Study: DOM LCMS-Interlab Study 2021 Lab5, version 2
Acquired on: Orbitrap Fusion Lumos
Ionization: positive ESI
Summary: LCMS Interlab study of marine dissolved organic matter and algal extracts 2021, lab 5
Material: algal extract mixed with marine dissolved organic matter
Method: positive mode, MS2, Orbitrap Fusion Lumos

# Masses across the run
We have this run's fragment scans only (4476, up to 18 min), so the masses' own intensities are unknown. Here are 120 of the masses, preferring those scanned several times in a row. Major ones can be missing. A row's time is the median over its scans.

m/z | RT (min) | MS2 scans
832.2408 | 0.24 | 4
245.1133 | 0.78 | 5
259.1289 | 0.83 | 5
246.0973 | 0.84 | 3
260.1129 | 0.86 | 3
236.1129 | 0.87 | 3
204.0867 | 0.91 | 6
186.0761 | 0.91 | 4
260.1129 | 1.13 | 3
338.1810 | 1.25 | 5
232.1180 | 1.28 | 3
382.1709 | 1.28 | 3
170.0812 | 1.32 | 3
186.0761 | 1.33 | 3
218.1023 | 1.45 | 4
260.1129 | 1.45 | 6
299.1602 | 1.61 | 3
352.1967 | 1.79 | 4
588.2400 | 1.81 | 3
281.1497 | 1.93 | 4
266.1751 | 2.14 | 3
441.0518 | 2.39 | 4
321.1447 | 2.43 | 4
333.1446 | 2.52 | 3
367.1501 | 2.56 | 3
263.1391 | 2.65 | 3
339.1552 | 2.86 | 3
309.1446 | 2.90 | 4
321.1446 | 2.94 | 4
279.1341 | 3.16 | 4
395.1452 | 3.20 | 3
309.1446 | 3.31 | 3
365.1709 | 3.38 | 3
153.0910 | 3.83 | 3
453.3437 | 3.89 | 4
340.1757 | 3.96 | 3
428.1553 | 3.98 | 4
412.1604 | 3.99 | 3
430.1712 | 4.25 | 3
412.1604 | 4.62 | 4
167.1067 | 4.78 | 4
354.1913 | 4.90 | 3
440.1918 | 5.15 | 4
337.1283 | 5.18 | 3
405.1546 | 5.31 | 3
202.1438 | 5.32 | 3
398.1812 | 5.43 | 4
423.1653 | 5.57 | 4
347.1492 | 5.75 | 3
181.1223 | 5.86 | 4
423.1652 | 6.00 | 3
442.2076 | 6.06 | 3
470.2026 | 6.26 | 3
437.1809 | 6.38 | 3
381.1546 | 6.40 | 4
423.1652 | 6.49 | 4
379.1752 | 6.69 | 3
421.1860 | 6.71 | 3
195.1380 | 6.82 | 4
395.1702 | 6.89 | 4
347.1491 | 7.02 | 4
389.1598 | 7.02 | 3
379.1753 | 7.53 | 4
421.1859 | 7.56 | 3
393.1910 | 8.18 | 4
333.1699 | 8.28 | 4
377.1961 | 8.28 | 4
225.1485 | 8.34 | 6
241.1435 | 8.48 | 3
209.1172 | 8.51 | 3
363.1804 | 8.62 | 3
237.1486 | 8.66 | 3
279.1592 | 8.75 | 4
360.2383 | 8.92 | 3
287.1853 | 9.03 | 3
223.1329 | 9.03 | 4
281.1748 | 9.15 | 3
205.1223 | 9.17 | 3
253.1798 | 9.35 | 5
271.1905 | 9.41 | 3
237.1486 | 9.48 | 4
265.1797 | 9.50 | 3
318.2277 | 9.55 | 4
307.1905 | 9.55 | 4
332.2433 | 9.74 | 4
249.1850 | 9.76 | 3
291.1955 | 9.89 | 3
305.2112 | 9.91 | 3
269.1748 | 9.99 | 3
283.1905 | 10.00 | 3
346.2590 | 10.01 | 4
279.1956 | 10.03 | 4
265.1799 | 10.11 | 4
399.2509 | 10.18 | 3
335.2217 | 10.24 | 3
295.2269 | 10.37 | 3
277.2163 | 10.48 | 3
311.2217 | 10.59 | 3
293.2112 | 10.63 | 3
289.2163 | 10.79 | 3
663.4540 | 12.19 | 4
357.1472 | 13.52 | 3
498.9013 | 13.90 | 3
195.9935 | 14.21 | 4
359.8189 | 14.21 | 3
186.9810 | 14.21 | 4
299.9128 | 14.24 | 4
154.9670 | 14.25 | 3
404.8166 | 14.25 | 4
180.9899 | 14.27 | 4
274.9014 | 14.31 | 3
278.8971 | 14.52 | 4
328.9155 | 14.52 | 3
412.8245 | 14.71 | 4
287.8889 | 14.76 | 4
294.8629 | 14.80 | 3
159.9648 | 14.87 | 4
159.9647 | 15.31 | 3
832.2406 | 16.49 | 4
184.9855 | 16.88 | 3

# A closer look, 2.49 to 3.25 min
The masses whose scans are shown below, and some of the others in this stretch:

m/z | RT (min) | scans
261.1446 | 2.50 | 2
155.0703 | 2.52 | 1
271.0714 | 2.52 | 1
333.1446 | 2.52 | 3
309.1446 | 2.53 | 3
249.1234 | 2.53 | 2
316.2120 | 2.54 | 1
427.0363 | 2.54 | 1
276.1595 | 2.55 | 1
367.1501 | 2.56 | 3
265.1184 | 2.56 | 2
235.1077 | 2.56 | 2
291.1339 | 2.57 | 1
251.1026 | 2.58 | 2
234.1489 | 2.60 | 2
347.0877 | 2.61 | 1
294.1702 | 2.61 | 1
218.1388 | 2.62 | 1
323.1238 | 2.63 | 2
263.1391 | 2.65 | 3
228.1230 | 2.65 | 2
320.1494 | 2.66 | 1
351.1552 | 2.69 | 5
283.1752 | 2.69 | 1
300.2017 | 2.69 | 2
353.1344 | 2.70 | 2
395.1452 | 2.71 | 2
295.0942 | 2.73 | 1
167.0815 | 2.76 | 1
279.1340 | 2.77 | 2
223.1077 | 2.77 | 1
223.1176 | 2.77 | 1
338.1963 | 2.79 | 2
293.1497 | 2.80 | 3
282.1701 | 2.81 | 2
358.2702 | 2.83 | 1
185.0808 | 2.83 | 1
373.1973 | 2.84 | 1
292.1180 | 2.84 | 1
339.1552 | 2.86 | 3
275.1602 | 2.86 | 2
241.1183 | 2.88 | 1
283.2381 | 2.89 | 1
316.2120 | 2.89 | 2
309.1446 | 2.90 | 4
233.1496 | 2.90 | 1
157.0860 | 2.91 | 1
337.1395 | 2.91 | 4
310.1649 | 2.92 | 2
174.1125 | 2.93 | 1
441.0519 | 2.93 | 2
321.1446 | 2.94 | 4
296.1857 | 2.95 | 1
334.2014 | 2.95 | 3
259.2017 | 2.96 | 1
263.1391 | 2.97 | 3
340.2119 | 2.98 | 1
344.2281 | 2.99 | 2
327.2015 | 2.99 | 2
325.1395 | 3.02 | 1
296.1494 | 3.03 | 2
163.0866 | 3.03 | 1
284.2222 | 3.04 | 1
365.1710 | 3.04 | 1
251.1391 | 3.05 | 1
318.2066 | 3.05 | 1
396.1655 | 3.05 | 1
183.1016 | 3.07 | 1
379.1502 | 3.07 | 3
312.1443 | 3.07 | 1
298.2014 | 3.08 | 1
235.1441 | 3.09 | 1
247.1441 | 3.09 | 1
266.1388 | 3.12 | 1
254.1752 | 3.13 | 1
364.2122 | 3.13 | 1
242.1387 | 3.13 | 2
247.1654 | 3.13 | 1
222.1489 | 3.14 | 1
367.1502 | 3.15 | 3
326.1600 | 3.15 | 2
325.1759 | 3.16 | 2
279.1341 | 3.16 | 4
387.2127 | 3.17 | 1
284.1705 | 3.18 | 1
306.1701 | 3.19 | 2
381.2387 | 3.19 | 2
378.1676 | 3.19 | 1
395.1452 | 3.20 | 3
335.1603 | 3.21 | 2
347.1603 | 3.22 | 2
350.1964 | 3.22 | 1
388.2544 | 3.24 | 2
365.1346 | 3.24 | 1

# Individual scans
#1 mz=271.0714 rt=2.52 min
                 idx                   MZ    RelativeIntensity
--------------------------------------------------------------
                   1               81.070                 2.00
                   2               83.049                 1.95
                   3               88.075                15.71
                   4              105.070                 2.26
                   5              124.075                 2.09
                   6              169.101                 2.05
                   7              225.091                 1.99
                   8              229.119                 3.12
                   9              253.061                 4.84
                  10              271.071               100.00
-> Best ion formula, uncertain: C14H11N2O4+.

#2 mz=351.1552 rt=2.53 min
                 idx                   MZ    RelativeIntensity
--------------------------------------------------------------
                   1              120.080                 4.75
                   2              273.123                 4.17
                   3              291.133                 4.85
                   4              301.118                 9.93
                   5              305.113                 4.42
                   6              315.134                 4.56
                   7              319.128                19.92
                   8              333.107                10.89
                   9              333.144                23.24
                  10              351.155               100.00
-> Best ion formula, uncertain: C17H23N2O6+. Confidence 0.75.
Assigned peaks: 351.155 = C17H23N2O6+ (precursor); 333.144 = C17H21N2O5+ (loss of H2O); 319.128 = C16H19N2O5+ (loss of CH4O); 315.134 = C17H19N2O4+ (loss of 2 H2O); 305.113 = C15H17N2O5+ (loss of C2H6O); 301.118 = C16H17N2O4+; 291.133 = C15H19N2O4+ (loss of C2H4O2); 273.123 = C15H17N2O3+ (loss of C2H6O3); 120.080 = C8H10N+

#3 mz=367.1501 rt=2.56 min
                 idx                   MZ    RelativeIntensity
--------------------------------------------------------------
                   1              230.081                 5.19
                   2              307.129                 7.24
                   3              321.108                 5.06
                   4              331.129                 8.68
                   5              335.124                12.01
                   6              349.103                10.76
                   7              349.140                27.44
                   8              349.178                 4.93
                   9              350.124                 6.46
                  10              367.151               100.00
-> Best ion formula, uncertain: C17H23N2O7+. Confidence 0.72.
Assigned peaks: 367.151 = C17H23N2O7+ (precursor); 350.124 = C17H20NO7+ (loss of NH3); 349.140 = C17H21N2O6+ (loss of H2O); 335.124 = C16H19N2O6+ (loss of CH4O); 331.129 = C17H19N2O5+ (loss of 2 H2O); 321.108 = C15H17N2O6+ (loss of C2H6O); 307.129 = C15H19N2O5+ (loss of C2H4O2); 230.081 = C13H12NO3+

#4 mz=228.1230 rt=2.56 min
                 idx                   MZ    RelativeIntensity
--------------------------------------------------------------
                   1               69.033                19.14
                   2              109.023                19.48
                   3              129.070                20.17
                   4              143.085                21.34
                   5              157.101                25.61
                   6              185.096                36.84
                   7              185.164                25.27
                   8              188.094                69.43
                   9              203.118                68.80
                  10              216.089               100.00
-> Ion formula C11H18NO4+; adduct and structure open. This ion alone may not settle the call. Some main peaks are unassigned, so the spectrum may be mixed.

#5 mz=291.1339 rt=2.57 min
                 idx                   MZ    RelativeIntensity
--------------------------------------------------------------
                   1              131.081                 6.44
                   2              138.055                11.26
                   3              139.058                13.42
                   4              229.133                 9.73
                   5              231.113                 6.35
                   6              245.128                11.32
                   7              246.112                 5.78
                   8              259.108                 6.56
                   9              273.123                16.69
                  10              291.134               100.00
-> Best ion formula, uncertain: C15H19N2O4+. Confidence 0.75.
Assigned peaks: 291.134 = C15H19N2O4+ (precursor); 273.123 = C15H17N2O3+ (loss of H2O); 259.108 = C14H15N2O3+ (loss of CH4O); 246.112 = C14H16NO3+ (loss of CH3NO); 245.128 = C14H17N2O2+ (loss of CH2O2); 231.113 = C13H15N2O2+ (loss of C2H4O2); 229.133 = C14H17N2O+ (loss of CH2O3); 138.055 = C7H8NO2+; 131.081 = C5H11N2O2+

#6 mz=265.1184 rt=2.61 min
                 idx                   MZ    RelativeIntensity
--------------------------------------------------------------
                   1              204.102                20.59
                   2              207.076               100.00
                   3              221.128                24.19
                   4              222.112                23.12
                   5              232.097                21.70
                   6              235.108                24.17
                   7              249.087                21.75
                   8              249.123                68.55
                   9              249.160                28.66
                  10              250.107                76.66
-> Ion C13H17N2O4+, likely [M+H]+ of C13H16N2O4; structure open. Confidence 0.81.
Assigned peaks: 249.087 = C12H13N2O4+ (loss of CH4); 235.108 = C12H15N2O3+ (loss of CH2O); 222.112 = C12H16NO3+ (loss of HNCO); 221.128 = C12H17N2O2+ (loss of CO2); 207.076 = C10H11N2O3+ (loss of C3H6O); 204.102 = C12H14NO2+ (loss of CH3NO2)

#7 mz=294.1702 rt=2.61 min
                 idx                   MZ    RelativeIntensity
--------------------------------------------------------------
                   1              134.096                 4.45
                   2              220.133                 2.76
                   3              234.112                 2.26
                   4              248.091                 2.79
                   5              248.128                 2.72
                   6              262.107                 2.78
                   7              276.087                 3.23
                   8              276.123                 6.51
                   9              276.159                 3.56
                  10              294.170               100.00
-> Best ion formula, uncertain: C16H24NO4+. Confidence 0.81.
Assigned peaks: 294.170 = C16H24NO4+ (precursor); 276.159 = C16H22NO3+ (loss of H2O); 248.128 = C14H18NO3+ (loss of C2H6O); 234.112 = C13H16NO3+ (loss of C3H8O); 220.133 = C13H18NO2+ (loss of C3H6O2); 134.096 = C9H12N+

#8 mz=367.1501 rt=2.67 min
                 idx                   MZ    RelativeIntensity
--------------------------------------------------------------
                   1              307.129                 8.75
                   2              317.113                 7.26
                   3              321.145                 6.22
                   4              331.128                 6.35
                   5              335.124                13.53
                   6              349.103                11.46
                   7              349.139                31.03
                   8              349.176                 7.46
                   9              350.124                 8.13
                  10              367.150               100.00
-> Ion formula C17H23N2O7+; adduct and structure open. This scan alone may not settle the call. Confidence 0.97.
Assigned peaks: 367.150 = C17H23N2O7+ (precursor); 350.124 = C17H20NO7+ (loss of NH3); 349.139 = C17H21N2O6+ (loss of H2O); 335.124 = C16H19N2O6+ (loss of CH4O); 331.128 = C17H19N2O5+ (loss of 2 H2O); 321.145 = C16H21N2O5+ (loss of CH2O2); 317.113 = C16H17N2O5+; 307.129 = C15H19N2O5+ (loss of C2H4O2)

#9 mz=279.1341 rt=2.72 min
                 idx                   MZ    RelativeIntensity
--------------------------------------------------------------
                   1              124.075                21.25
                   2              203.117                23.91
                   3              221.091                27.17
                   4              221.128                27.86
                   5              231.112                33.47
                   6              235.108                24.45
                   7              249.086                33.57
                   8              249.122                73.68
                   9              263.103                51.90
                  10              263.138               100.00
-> Probably not a sample metabolite as such: calcium adduct ion, CaC8H23N4O4+. Confidence 0.58.

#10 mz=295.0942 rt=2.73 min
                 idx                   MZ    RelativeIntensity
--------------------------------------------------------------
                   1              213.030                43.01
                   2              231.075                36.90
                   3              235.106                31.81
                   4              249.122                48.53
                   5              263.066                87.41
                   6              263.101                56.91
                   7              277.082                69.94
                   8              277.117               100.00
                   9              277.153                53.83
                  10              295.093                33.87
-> Probably not a sample metabolite as such: calcium adduct ion, CaC10H20N2O4Na+. Confidence 0.51.

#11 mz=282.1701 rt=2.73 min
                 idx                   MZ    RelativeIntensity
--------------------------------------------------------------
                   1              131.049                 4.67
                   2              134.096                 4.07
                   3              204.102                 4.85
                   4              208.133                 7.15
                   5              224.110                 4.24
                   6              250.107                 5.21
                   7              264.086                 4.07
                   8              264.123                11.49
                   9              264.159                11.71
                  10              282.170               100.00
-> Ion C15H24NO4+, likely [M+H]+ of C15H23NO4; structure open. Confidence 0.83.
Assigned peaks: 282.170 = C15H24NO4+ (precursor); 264.159 = C15H22NO3+ (loss of H2O); 208.133 = C12H18NO2+ (loss of C3H6O2); 204.102 = C12H14NO2+; 134.096 = C9H12N+; 131.049 = C9H7O+

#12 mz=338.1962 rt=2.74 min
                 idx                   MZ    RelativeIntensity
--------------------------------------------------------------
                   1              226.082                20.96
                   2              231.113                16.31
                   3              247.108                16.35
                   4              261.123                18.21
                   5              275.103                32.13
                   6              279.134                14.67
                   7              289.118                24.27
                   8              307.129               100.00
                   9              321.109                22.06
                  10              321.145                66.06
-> Best ion formula, uncertain: C18H28NO5+. This ion alone may not settle the call. Some main peaks are unassigned, so the spectrum may be mixed.

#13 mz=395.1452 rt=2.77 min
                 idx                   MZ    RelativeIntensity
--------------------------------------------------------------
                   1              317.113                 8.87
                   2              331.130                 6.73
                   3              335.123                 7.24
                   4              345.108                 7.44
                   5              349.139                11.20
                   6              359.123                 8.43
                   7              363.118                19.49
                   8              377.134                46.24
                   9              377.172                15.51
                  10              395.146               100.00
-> Best ion formula, uncertain: C18H23N2O8+. Confidence 0.88.
Assigned peaks: 395.146 = C18H23N2O8+ (precursor); 377.134 = C18H21N2O7+ (loss of H2O); 363.118 = C17H19N2O7+ (loss of CH4O); 359.123 = C18H19N2O6+ (loss of 2 H2O); 349.139 = C17H21N2O6+ (loss of CH2O2); 345.108 = C17H17N2O6+; 335.123 = C16H19N2O6+ (loss of C2H4O2); 317.113 = C16H17N2O5+ (loss of C2H6O3)

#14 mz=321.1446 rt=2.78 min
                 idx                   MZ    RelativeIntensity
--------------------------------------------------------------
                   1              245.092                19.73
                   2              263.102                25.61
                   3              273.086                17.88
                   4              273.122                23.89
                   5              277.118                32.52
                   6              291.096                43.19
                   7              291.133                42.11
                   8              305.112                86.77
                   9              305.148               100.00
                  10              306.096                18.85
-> Ion formula C16H21N2O5+; adduct and structure open. This scan alone may not settle the call. Confidence 0.93.
Assigned peaks: 305.112 = C15H17N2O5+ (loss of CH4); 291.133 = C15H19N2O4+ (loss of CH2O); 291.096 = C14H15N2O5+ (loss of C2H6); 277.118 = C14H17N2O4+ (loss of C2H4O); 273.122 = C15H17N2O3+ (loss of CH4O2); 273.086 = C14H13N2O4+; 263.102 = C13H15N2O4+ (loss of C3H6O); 245.092 = C13H13N2O3+ (loss of C3H8O2)

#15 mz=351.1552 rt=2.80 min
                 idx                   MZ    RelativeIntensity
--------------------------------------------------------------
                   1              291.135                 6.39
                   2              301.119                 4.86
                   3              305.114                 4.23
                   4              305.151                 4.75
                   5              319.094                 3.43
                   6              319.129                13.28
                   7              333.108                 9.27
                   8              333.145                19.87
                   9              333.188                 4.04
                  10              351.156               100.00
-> Best ion formula, uncertain: C17H23N2O6+.

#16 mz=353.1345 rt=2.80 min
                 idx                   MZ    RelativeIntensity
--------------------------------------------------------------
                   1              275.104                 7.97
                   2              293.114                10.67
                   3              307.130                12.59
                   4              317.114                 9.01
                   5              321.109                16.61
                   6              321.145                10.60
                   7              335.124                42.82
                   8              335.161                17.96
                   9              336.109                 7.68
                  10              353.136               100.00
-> Best ion formula, uncertain: C16H21N2O7+.

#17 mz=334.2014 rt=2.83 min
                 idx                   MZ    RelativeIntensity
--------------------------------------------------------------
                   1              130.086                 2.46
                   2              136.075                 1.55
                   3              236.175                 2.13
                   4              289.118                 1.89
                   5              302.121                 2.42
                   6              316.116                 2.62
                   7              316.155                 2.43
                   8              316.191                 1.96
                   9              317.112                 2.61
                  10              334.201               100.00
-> Best ion formula, uncertain: C19H28NO4+.

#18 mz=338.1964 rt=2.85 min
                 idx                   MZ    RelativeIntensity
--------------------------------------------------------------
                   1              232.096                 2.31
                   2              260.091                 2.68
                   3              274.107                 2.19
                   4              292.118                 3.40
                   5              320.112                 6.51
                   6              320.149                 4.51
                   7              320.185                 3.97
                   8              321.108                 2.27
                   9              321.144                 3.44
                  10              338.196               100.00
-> Best ion formula, uncertain: C18H28NO5+. This ion alone may not settle the call.

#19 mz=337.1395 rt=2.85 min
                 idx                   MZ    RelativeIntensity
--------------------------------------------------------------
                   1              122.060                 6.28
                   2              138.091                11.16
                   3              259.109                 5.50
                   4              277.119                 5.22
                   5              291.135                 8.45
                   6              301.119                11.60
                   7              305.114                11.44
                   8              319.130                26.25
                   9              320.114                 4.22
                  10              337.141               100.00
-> Ion C16H21N2O6+, likely [M+H]+ of C16H20N2O6; structure open.

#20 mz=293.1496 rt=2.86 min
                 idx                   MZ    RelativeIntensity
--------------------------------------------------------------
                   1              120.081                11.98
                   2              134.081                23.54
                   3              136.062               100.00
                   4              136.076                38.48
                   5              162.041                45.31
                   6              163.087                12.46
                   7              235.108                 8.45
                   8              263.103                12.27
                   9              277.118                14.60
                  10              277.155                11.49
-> Ion formula C15H21N2O4+; adduct and structure open. This scan alone may not settle the call.

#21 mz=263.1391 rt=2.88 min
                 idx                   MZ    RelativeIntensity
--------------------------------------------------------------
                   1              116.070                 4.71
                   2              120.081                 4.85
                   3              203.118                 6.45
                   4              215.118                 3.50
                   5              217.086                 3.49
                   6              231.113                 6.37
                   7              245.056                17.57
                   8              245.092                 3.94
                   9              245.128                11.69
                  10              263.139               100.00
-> Ion C14H19N2O3+, likely [M+H]+ of C14H18N2O3; structure open. This scan alone may not settle the call. Confidence 0.85.
Assigned peaks: 263.139 = C14H19N2O3+ (precursor); 245.128 = C14H17N2O2+ (loss of H2O); 231.113 = C13H15N2O2+ (loss of CH4O); 217.086 = C13H13O3+ (loss of CH6N2); 215.118 = C13H15N2O+ (loss of CH4O2); 203.118 = C12H15N2O+ (loss of C2H4O2); 120.081 = C8H10N+; 116.070 = C5H10NO2+

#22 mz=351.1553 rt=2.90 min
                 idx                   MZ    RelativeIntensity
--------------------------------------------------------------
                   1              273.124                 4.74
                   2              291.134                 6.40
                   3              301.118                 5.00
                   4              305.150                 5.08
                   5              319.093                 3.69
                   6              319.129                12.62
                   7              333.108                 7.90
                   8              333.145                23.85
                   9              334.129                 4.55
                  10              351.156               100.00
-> Reads as metal adduct ion. Confidence 0.54.

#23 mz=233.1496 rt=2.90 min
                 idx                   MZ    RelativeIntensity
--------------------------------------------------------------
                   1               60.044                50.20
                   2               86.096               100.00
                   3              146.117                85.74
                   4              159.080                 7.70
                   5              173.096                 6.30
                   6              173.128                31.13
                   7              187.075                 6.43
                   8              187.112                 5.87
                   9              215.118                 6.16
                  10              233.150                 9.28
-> Ion C10H21N2O4+, likely [M+H]+ of C10H20N2O4; structure open. Confidence 0.70. Likely class: Carboxylic acids and derivatives. This scan alone may not settle the call.
Assigned peaks: 233.150 = C10H21N2O4+ (precursor); 173.128 = C8H17N2O2+ (loss of C2H4O2); 146.117 = C7H16NO2+ (loss of C3H5NO2); 86.096 = C5H12N+; 60.044 = C2H6NO+

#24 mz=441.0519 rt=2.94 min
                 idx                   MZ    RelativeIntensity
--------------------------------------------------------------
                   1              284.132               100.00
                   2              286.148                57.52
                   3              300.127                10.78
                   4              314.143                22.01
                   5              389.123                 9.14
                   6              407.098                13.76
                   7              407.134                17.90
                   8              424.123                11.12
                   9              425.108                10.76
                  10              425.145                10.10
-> Probably not a sample metabolite as such: calcium adduct ion, CaC17H21O9S+. Confidence 0.53.

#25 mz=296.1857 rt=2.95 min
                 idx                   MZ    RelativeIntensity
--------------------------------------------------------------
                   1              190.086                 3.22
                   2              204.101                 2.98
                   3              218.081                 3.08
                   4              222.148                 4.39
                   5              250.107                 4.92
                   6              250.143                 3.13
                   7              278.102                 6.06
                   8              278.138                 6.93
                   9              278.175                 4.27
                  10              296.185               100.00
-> Best ion formula, uncertain: C16H26NO4+.

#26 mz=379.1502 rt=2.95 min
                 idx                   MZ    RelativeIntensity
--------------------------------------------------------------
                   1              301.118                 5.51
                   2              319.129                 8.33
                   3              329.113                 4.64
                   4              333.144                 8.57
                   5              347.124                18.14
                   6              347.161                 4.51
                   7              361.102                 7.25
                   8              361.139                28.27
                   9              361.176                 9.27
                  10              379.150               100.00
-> Best ion formula, uncertain: C18H23N2O7+. Confidence 0.73.
Assigned peaks: 379.150 = C18H23N2O7+ (precursor); 361.139 = C18H21N2O6+ (loss of H2O); 347.124 = C17H19N2O6+ (loss of CH4O); 333.144 = C17H21N2O5+ (loss of CH2O2); 329.113 = C17H17N2O5+; 319.129 = C16H19N2O5+ (loss of C2H4O2); 301.118 = C16H17N2O4+ (loss of C2H6O3)

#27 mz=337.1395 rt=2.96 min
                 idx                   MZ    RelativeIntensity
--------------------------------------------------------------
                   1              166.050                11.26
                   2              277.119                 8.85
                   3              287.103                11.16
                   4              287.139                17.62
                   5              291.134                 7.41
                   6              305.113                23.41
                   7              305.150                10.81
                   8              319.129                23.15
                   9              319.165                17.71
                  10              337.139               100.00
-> Best ion formula, uncertain: C16H21N2O6+. Confidence 0.81.
Assigned peaks: 337.139 = C16H21N2O6+ (precursor); 319.129 = C16H19N2O5+ (loss of H2O); 305.113 = C15H17N2O5+ (loss of CH4O); 291.134 = C15H19N2O4+ (loss of CH2O2); 287.103 = C15H15N2O4+; 166.050 = C8H8NO3+

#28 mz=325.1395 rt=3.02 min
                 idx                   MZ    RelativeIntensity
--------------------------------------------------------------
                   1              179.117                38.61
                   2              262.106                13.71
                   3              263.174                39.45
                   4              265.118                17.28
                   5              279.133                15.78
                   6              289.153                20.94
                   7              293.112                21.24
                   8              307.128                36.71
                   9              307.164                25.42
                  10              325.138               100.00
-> Ion formula C15H21N2O6+; adduct and structure open. This scan alone may not settle the call. Confidence 0.93.
Assigned peaks: 325.138 = C15H21N2O6+ (precursor); 307.128 = C15H19N2O5+ (loss of H2O); 293.112 = C14H17N2O5+ (loss of CH4O); 279.133 = C14H19N2O4+ (loss of CH2O2); 265.118 = C13H17N2O4+ (loss of C2H4O2); 262.106 = C14H16NO4+ (loss of CH5NO2); 179.117 = C10H15N2O+

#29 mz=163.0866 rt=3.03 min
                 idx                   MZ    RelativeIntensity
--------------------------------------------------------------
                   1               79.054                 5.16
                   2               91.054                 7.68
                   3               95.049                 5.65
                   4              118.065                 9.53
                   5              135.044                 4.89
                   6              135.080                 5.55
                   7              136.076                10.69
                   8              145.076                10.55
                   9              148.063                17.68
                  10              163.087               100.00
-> Ion formula C9H11N2O+; adduct and structure open. Confidence 1.00.
Assigned peaks: 163.087 = C9H11N2O+ (precursor); 148.063 = C8H8N2O+•; 145.076 = C9H9N2+ (loss of H2O); 136.076 = C8H10NO+ (loss of HCN); 118.065 = C8H8N+ (loss of CH3NO); 95.049 = C6H7O+ (loss of C3H4N2); 91.054 = C7H7+ (loss of C2H4N2O); 79.054 = C6H7+ (loss of C3H4N2O)

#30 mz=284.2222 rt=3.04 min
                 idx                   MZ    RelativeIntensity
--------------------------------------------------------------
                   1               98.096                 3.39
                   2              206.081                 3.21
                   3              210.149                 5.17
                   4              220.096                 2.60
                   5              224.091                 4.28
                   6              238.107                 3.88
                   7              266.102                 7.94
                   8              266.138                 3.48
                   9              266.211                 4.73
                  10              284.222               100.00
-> Losses from the precursor: H2O to 266.211. Small ions: 98.096 C6H12N+.

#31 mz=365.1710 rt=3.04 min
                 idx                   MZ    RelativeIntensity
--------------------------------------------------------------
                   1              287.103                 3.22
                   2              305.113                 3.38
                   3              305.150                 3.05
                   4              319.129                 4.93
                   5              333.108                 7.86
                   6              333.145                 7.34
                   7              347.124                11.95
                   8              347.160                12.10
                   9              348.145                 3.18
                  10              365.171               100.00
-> Ion formula C18H25N2O6+; adduct and structure open. This scan alone may not settle the call. Confidence 0.95.
Assigned peaks: 365.171 = C18H25N2O6+ (precursor); 347.160 = C18H23N2O5+ (loss of H2O); 333.145 = C17H21N2O5+ (loss of CH4O); 319.129 = C16H19N2O5+ (loss of C2H6O); 305.150 = C16H21N2O4+ (loss of C2H4O2); 305.113 = C15H17N2O5+ (loss of C3H8O); 287.103 = C15H15N2O4+

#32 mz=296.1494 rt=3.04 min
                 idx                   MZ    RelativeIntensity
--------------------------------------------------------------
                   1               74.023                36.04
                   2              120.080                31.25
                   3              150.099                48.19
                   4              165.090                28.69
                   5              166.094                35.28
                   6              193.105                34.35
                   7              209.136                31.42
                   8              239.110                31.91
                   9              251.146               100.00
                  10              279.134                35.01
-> Ion formula C15H22NO5+; adduct and structure open. This scan alone may not settle the call. Some main peaks are unassigned, so the spectrum may be mixed.

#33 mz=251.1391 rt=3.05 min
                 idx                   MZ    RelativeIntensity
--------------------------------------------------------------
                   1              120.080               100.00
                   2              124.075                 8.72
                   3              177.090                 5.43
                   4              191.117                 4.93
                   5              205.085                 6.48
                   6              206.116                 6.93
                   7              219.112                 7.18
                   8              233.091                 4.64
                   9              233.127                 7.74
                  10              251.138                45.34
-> Ion C13H19N2O3+, likely [M+H]+ of C13H18N2O3; structure open. Confidence 0.92. Likely class: Carboxylic acids and derivatives.
Assigned peaks: 251.138 = C13H19N2O3+ (precursor); 233.127 = C13H17N2O2+ (loss of H2O); 219.112 = C12H15N2O2+ (loss of CH4O); 206.116 = C12H16NO2+ (loss of CH3NO); 205.085 = C12H13O3+ (loss of CH6N2); 191.117 = C11H15N2O+ (loss of C2H4O2); 177.090 = C11H13O2+ (loss of C2H6N2O); 124.075 = C7H10NO+; 120.080 = C8H10N+
Structure candidates for C13H18N2O3 [M+H]+, most likely first: COC(=O)C(C)NC(=O)C(N)Cc1ccccc1 (0.13); other (0.87)

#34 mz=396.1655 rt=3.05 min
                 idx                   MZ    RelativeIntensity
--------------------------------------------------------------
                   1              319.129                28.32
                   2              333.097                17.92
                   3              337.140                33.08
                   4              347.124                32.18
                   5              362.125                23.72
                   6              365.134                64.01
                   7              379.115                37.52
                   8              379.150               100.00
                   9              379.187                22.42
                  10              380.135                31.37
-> Ion C19H26NO8+, likely [M+NH4]+ of C19H22O8; structure open.

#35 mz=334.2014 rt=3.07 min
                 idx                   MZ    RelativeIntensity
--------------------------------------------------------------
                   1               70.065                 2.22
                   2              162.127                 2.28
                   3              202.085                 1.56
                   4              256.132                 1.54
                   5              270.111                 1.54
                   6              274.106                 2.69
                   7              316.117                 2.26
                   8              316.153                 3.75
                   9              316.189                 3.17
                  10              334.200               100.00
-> Ion formula C19H28NO4+; adduct and structure open. This scan alone may not settle the call.

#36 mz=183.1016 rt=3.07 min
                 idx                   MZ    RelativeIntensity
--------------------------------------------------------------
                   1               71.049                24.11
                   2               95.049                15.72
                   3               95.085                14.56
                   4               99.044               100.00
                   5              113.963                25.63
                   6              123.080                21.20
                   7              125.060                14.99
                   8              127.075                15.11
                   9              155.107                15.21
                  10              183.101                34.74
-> Ion C10H15O3+, likely [M+H]+ of C10H14O3; structure open. Confidence 0.81.
Assigned peaks: 183.101 = C10H15O3+ (precursor); 155.107 = C9H15O2+ (loss of CO); 127.075 = C7H11O2+ (loss of C3H4O); 125.060 = C7H9O2+ (loss of C3H6O); 123.080 = C8H11O+ (loss of C2H4O2); 99.044 = C5H7O2+ (loss of C5H8O); 95.085 = C7H11+ (loss of C3H4O3); 95.049 = C6H7O+ (loss of C4H8O2); 71.049 = C4H7O+

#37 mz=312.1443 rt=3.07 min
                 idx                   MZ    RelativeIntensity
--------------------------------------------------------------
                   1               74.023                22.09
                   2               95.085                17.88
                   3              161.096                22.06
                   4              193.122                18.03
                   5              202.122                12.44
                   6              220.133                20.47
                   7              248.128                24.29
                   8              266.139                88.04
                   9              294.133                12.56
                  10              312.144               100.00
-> C15H21NO6, seen as [M+H]+. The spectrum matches 3-Pyrrolidineacetic acid, 2-carboxy-4-[(1Z,3E,5R)-5-carboxy-1-methyl-1,3-hexadien-1-yl]-, (2S,3S,4S)-, CC(=CC=CC(C)C(=O)O)C1CNC(C(=O)O)C1CC(=O)O (MSI level 2). (Organic acids and derivatives > Carboxylic acids and derivatives).
Assigned peaks: 312.144 = C15H22NO6+ (precursor); 294.133 = C15H20NO5+ (loss of H2O); 266.139 = C14H20NO4+ (loss of CH2O2); 248.128 = C14H18NO3+ (loss of CH2O2 + H2O); 220.133 = C13H18NO2+ (loss of C2H4O4); 202.122 = C13H16NO+; 193.122 = C12H17O2+; 161.096 = C11H13O+; 95.085 = C7H11+; 74.023 = C2H4NO2+

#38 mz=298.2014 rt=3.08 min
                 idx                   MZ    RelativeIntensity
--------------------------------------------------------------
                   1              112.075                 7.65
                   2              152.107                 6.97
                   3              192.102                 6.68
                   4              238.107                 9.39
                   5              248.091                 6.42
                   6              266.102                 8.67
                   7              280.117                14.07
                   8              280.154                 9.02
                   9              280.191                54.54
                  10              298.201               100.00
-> Best ion formula, uncertain: C16H28NO4+.

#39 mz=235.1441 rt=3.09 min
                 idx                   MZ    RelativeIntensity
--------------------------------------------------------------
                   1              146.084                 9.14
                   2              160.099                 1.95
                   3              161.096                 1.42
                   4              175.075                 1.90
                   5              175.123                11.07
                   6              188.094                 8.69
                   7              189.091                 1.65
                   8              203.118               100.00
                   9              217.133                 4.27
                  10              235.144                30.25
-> Ion C13H19N2O2+, likely [M+H]+ of C13H18N2O2; structure open. Confidence 0.74.
Assigned peaks: 235.144 = C13H19N2O2+ (precursor); 217.133 = C13H17N2O+ (loss of H2O); 203.118 = C12H15N2O+ (loss of CH4O); 175.123 = C11H15N2+ (loss of C2H4O2)

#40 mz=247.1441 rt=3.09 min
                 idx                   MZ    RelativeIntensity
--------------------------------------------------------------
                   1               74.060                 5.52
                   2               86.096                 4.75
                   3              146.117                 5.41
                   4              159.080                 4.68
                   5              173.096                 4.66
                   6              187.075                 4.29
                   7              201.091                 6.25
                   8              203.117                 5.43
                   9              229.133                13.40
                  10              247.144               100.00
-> Ion formula C14H19N2O2+; adduct and structure open. Confidence 0.91.
Assigned peaks: 247.144 = C14H19N2O2+ (precursor); 229.133 = C14H17N2O+ (loss of H2O); 203.117 = C12H15N2O+ (loss of C2H4O); 201.091 = C13H13O2+ (loss of CH6N2); 187.075 = C12H11O2+ (loss of C2H8N2); 173.096 = C12H13O+ (loss of C2H6N2O); 159.080 = C11H11O+ (loss of C3H8N2O); 86.096 = C5H12N+; 74.060 = C3H8NO+

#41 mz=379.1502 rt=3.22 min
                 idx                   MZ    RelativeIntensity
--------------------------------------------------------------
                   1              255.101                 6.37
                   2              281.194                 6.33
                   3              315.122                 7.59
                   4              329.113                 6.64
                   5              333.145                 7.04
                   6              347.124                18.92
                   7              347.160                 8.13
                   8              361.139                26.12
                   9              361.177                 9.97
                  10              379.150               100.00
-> Best ion formula, uncertain: C18H23N2O7+. Confidence 0.74.
Assigned peaks: 379.150 = C18H23N2O7+ (precursor); 361.139 = C18H21N2O6+ (loss of H2O); 347.124 = C17H19N2O6+ (loss of CH4O); 329.113 = C17H17N2O5+; 255.101 = C16H15O3+

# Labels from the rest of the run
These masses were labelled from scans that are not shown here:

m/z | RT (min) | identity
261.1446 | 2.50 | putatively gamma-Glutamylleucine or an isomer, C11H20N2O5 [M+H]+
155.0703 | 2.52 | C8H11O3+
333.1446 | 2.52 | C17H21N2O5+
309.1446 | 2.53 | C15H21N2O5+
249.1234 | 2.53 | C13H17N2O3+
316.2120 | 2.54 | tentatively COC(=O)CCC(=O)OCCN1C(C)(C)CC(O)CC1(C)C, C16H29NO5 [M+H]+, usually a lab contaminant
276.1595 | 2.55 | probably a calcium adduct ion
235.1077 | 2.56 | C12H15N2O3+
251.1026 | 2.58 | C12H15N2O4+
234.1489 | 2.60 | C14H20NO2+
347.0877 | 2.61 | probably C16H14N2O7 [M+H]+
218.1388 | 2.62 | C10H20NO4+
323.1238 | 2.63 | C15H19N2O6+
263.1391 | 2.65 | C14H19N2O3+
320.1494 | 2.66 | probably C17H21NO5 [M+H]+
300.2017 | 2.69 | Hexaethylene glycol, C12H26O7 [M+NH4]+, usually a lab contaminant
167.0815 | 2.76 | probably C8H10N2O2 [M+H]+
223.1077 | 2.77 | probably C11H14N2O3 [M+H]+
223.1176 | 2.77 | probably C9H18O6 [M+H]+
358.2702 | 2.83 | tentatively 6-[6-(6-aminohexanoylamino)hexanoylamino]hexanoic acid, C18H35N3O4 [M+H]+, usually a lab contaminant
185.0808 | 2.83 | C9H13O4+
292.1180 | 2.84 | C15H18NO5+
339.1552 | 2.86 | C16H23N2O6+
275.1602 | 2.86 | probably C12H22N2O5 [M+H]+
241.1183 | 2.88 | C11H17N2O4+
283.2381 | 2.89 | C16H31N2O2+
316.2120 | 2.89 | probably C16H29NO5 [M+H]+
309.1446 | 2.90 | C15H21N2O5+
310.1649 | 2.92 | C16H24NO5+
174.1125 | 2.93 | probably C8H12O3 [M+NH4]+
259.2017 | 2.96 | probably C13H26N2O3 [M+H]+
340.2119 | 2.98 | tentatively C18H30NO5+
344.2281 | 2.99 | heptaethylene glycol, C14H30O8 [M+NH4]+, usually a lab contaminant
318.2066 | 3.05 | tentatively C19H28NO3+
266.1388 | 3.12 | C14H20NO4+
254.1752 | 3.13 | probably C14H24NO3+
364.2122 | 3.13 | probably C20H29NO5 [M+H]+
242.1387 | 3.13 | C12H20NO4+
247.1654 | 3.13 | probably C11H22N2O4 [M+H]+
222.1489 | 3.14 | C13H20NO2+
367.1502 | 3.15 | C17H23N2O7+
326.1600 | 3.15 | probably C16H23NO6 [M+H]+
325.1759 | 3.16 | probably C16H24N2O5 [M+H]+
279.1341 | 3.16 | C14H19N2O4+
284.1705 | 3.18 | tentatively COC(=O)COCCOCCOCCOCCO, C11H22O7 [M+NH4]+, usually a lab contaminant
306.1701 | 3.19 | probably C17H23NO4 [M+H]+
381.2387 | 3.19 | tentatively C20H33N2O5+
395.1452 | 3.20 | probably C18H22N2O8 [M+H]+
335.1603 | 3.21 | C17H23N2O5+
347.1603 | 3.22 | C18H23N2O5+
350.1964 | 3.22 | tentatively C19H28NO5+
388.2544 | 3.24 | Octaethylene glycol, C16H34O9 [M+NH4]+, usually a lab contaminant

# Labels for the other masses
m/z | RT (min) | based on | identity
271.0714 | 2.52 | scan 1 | tentatively C14H11N2O4+
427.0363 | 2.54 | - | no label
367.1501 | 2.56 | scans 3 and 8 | tentatively C17H23N2O7+
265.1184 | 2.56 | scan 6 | probably C13H16N2O4 [M+H]+
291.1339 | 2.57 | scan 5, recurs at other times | tentatively C15H19N2O4+ (perhaps background, or a peak's tail)
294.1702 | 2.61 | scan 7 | tentatively C16H24NO4+
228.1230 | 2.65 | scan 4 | probably C11H18NO4+ (the spectrum may be mixed)
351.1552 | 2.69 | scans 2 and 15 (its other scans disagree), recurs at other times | tentatively C17H23N2O6+ (perhaps background, or a peak's tail)
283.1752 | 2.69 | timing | probably [M+H]+ of the molecule that gives 300.2017 (Hexaethylene glycol), usually a lab contaminant
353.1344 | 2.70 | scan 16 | tentatively C16H21N2O7+
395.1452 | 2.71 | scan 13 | tentatively C18H23N2O8+
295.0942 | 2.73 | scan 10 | probably a calcium adduct ion
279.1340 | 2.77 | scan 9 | probably a calcium adduct ion
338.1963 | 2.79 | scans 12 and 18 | tentatively C18H28NO5+ (the spectrum may be mixed)
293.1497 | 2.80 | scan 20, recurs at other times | probably C15H21N2O4+ (perhaps background, or a peak's tail)
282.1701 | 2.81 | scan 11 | probably C15H23NO4 [M+H]+
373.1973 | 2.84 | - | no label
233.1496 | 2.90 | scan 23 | probably C10H20N2O4 [M+H]+
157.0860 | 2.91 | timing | probably [M+H]+ of the molecule that gives 174.1125 (C8H12O3)
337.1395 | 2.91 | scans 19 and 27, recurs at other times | probably C16H20N2O6 [M+H]+ (perhaps background, or a peak's tail)
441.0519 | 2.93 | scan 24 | probably a calcium adduct ion
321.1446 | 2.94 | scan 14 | probably C16H21N2O5+
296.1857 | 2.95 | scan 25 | tentatively C16H26NO4+
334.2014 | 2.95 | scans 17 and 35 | tentatively C19H28NO4+
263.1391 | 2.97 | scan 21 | probably C14H18N2O3 [M+H]+
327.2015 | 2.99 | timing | probably [M+H]+ of the molecule that gives 344.2281 (heptaethylene glycol), usually a lab contaminant
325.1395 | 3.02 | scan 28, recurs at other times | probably C15H21N2O6+ (perhaps background, or a peak's tail)
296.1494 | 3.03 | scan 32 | probably C15H22NO5+ (the spectrum may be mixed)
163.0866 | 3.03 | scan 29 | C9H11N2O+
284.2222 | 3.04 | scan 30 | no label
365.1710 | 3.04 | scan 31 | probably C18H25N2O6+
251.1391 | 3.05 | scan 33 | probably C13H18N2O3 [M+H]+
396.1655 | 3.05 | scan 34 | probably C19H22O8 [M+NH4]+
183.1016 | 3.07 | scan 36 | probably C10H14O3 [M+H]+
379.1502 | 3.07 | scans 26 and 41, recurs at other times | tentatively C18H23N2O7+ (perhaps background, or a peak's tail)
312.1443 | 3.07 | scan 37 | putatively 3-Pyrrolidineacetic acid, 2-carboxy-4-[(1Z,3E,5R)-5-carboxy-1-methyl-1,3-hexadien-1-yl]-, (2S,3S,4S)-, C15H21NO6 [M+H]+
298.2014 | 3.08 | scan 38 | tentatively C16H28NO4+
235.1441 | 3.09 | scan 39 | probably C13H18N2O2 [M+H]+
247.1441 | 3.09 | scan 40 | C14H19N2O2+
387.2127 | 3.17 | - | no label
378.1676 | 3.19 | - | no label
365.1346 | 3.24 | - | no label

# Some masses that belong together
- At 2.69 min, 2 masses probably come from one molecule, Hexaethylene glycol (C12H26O7), usually a lab contaminant: 300.2017 [M+NH4]+ and 283.1752 [M+H]+.
- At 2.93 min, 2 masses probably come from one molecule, C8H12O3: 174.1125 [M+NH4]+ and 157.0860 [M+H]+.
- At 2.99 min, 2 masses probably come from one molecule, heptaethylene glycol (C14H30O8), usually a lab contaminant: 344.2281 [M+NH4]+ and 327.2015 [M+H]+.